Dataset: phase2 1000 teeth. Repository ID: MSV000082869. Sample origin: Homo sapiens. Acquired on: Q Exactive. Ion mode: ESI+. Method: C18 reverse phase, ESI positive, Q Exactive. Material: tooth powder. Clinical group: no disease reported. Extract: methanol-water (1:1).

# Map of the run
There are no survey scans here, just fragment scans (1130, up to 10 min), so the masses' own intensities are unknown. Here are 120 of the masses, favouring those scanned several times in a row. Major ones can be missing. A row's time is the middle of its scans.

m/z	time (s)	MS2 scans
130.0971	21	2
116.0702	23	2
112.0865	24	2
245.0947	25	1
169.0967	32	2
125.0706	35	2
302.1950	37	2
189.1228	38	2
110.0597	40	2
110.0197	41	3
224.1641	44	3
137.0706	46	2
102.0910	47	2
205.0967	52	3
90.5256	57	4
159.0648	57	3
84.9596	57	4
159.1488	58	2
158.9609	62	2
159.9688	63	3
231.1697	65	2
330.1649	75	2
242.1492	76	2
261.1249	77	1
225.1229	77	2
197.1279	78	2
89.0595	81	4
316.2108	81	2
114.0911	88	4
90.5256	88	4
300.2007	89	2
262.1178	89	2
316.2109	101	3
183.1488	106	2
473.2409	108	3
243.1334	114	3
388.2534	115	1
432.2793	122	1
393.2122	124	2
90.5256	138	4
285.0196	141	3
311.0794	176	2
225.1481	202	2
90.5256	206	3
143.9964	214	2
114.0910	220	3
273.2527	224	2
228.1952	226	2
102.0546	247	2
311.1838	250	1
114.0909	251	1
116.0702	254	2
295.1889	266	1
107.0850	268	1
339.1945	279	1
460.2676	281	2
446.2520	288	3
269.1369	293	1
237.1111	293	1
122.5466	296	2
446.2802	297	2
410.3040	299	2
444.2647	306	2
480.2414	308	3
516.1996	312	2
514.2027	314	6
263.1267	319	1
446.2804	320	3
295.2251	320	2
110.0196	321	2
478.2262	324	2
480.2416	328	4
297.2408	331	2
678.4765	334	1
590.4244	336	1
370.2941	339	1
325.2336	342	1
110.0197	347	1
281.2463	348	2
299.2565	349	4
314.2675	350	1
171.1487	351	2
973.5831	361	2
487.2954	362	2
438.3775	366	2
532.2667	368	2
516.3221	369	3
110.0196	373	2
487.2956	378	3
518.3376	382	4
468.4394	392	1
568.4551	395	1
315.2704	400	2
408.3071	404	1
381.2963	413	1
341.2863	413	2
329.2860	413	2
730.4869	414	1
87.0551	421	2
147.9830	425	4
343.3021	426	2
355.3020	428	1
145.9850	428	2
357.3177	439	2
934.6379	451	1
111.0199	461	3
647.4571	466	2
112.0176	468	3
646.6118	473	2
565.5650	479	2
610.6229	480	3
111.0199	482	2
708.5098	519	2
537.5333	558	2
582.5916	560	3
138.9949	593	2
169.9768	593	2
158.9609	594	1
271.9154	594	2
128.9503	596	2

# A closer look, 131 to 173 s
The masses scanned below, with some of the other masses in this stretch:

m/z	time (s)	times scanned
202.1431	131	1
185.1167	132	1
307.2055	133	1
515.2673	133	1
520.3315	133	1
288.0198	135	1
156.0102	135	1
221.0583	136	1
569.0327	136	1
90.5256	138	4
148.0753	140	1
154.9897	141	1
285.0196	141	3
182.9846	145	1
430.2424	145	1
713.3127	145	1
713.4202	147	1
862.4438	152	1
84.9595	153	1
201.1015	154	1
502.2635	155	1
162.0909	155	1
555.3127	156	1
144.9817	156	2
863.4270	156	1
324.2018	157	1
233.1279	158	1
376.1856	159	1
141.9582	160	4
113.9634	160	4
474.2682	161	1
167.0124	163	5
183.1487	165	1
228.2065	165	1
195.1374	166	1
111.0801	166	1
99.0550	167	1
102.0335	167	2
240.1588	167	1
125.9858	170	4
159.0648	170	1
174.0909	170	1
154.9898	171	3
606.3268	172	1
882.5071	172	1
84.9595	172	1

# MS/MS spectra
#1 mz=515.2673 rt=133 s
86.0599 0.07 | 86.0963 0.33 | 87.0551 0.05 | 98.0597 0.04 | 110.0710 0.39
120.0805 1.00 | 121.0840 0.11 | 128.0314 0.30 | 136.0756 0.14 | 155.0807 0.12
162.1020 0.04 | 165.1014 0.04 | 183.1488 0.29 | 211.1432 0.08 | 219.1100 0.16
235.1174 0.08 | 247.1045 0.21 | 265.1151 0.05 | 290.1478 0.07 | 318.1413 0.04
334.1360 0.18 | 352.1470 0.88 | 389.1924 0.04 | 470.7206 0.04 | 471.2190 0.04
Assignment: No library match. Formula: undetermined. By mass alone: 136.0756 C8H10NO+, 120.0805 C8H10N+, 86.0963 C5H12N+, 86.0599 C4H8NO+.

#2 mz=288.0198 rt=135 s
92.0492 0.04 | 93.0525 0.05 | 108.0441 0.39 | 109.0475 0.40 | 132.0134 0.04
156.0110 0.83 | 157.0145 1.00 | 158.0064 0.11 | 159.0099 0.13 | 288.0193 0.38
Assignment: Likely Cc1onc(NS(=O)(=O)c2ccc(N)cc2)c1Cl (C10H10ClN3O3S, [M+H]+). Estimated probability 0.73.
Candidates for C10H10ClN3O3S [M+H]+, with the chance of each: Cc1onc(NS(=O)(=O)c2ccc(N)cc2)c1Cl (73%); something else (27%)
Peaks: 288.0193 C10H11ClN3O3S+ precursor; 159.0099 C6H7O3S+; 156.0110 C6H6NO2S+ from *S(=O)(=O)c1ccc(N)cc1; 108.0441 C6H6NO+; 92.0492 C6H6N+ from *c1ccc(N)cc1

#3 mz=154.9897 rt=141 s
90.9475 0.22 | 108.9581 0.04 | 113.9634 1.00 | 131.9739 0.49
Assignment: Likely inorganic or metal-containing ion. Estimated probability 0.80.

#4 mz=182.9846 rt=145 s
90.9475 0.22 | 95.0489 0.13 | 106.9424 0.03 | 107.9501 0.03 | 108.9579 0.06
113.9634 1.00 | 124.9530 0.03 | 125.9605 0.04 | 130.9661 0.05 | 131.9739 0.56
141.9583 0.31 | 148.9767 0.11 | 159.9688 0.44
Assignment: Likely inorganic or metal-containing ion. Estimated probability 0.80.

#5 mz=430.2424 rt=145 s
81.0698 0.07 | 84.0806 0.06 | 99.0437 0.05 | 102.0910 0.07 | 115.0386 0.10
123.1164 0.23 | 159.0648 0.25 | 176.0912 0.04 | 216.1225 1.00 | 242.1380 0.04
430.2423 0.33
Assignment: Likely COC(=O)CCC(=O)OCCN1C(C)(C)CC(OC(=O)CCC(=O)OC)CC1(C)C (C21H35NO8, [M+H]+). Estimated probability 0.78.
Candidates for C21H35NO8 [M+H]+, with the chance of each: COC(=O)CCC(=O)OCCN1C(C)(C)CC(OC(=O)CCC(=O)OC)CC1(C)C (78%); something else (22%)
Peaks: 430.2423 C21H36NO8+ precursor; 242.1380 C12H20NO4+; 216.1225 C10H18NO4+; 159.0648 C7H11O4+ from *CCOC(=O)CCC(=O)OC; 123.1164 C9H15+; 115.0386 C5H7O3+ from *C(=O)CCC(=O)OC; 102.0910 C5H12NO+; 99.0437 C5H7O2+; 84.0806 C5H10N+ tetrahydropyridinium (piperidine type); 81.0698 C6H9+

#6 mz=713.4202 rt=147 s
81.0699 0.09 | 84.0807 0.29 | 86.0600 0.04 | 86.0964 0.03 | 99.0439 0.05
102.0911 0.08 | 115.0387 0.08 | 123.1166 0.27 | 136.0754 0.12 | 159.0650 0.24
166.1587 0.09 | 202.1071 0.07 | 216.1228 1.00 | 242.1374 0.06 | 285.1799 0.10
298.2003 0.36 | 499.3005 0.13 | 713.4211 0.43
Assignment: Tentative composition C36H61N2O12+. Estimated probability 0.67.
Peaks: 713.4211 C36H61N2O12+ precursor; 499.3005 C25H43N2O8+; 298.2003 C16H28NO4+; 285.1799 C14H25N2O4+; 242.1374 C12H20NO4+; 216.1228 C10H18NO4+; 202.1071 C9H16NO4+; 166.1587 C11H20N+; 159.0650 C7H11O4+; 136.0754 C8H10NO+; 123.1166 C9H15+; 115.0387 C5H7O3+; 102.0911 C5H12NO+; 99.0439 C5H7O2+; 84.0807 C5H10N+; 81.0699 C6H9+

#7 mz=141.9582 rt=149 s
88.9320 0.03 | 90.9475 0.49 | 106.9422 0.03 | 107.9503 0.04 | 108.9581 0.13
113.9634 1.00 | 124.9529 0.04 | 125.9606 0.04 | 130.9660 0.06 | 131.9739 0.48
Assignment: Likely inorganic or metal-containing ion. Estimated probability 0.80.

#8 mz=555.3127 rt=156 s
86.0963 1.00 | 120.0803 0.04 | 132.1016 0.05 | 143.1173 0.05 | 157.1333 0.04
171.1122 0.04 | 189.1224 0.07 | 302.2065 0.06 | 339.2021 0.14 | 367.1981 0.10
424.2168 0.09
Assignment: C25H43N6O8+; most likely C25H42N6O8 as [M+H]+. No structure assigned. Estimated probability 0.74.
Peaks: 424.2168 C19H30N5O6+; 302.2065 C14H28N3O4+; 189.1224 C8H17N2O3+; 143.1173 C7H15N2O+; 132.1016 C6H14NO2+; 120.0803 C8H10N+; 86.0963 C5H12N+

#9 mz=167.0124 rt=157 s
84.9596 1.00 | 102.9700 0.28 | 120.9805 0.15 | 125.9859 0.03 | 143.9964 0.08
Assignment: Likely inorganic or metal-containing ion. Estimated probability 0.80.

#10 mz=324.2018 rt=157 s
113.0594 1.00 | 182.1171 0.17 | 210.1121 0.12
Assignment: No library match. Formula: undetermined.

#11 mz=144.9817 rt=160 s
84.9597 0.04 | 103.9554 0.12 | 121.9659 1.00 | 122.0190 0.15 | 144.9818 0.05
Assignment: Likely inorganic or metal-containing ion. Estimated probability 0.80.

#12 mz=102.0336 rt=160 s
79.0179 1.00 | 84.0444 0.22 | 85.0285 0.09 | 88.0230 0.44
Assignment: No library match. Formula: undetermined.

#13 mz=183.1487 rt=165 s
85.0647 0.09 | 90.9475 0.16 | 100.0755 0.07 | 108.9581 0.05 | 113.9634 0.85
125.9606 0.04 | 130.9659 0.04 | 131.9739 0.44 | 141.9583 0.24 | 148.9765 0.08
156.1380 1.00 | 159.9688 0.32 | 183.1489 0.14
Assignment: Ion formula C10H19N2O+; adduct and structure open. A better scan would help confirm this. Much of the strong signal is not assigned to this ion.

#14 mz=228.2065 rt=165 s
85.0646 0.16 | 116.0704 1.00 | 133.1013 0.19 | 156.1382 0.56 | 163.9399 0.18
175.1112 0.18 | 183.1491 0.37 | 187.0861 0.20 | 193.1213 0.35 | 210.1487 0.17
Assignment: Tentative composition C12H26N3O+. A better scan would help confirm this.

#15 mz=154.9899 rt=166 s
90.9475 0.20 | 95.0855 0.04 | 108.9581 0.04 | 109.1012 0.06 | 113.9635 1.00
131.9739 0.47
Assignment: Likely inorganic or metal-containing ion. Estimated probability 0.80.

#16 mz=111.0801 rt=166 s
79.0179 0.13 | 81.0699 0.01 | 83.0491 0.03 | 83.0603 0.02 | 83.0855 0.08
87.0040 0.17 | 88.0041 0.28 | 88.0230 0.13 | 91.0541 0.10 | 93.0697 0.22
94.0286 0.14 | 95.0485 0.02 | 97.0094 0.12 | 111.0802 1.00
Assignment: C7H11O+; most likely C7H10O as [M+H]+. No structure assigned.

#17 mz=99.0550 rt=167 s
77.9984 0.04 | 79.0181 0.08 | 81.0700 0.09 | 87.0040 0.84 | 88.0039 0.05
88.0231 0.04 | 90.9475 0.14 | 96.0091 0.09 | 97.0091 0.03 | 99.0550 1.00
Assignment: Tentative composition C4H7N2O+.

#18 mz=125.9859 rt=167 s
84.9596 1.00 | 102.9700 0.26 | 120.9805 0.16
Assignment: Likely calcium adduct ion: CaC3H4NO2+. Estimated probability 0.65.

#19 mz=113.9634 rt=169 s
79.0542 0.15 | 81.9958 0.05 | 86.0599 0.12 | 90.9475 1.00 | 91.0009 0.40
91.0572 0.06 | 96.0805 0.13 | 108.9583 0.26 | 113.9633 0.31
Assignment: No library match. Formula: undetermined.

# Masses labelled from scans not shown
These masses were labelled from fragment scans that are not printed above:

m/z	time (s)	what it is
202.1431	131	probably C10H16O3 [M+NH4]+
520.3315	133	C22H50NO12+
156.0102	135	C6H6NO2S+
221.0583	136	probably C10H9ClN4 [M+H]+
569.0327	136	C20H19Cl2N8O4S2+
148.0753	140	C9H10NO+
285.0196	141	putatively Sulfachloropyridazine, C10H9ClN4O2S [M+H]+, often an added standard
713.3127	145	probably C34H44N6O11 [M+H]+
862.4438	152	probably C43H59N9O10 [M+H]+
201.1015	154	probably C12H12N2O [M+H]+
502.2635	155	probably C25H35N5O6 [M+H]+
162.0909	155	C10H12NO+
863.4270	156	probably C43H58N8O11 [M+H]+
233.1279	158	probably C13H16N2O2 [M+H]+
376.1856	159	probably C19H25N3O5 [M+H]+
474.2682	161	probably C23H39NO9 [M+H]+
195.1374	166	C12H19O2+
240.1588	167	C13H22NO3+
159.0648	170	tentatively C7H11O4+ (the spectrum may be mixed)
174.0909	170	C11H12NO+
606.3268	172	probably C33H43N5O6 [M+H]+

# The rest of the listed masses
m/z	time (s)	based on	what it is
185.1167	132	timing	probably [M+H]+ of the molecule that gives 202.1431 (C10H16O3)
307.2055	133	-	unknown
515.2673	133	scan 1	unknown
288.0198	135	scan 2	likely Cc1onc(NS(=O)(=O)c2ccc(N)cc2)c1Cl, C10H10ClN3O3S [M+H]+, often an added standard
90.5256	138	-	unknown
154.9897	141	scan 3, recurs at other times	probably an inorganic or metal-containing ion (perhaps background, or a peak's tail)
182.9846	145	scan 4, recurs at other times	probably an inorganic or metal-containing ion (perhaps background, or a peak's tail)
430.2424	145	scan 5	likely COC(=O)CCC(=O)OCCN1C(C)(C)CC(OC(=O)CCC(=O)OC)CC1(C)C, C21H35NO8 [M+H]+, usually a lab contaminant
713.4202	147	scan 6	tentatively C36H61N2O12+
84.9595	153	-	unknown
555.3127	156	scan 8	probably C25H42N6O8 [M+H]+
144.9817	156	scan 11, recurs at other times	probably an inorganic or metal-containing ion (perhaps background, or a peak's tail)
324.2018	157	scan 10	unknown
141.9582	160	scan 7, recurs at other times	probably an inorganic or metal-containing ion (perhaps background, or a peak's tail)
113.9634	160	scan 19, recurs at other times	unknown (perhaps background, or a peak's tail)
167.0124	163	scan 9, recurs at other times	probably an inorganic or metal-containing ion (perhaps background, or a peak's tail)
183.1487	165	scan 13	probably C10H19N2O+ (the spectrum may be mixed)
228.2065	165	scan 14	tentatively C12H26N3O+
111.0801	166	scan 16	probably C7H10O [M+H]+
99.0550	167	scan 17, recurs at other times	tentatively C4H7N2O+ (perhaps background, or a peak's tail)
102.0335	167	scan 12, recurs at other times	unknown (perhaps background, or a peak's tail)
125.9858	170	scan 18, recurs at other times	probably a calcium adduct ion (perhaps background, or a peak's tail)
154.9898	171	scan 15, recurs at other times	probably an inorganic or metal-containing ion (perhaps background, or a peak's tail)
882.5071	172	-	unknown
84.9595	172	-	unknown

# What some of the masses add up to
- At 131 s, 2 masses probably come from one molecule, C10H16O3: 202.1431 [M+NH4]+ and 185.1167 [M+H]+.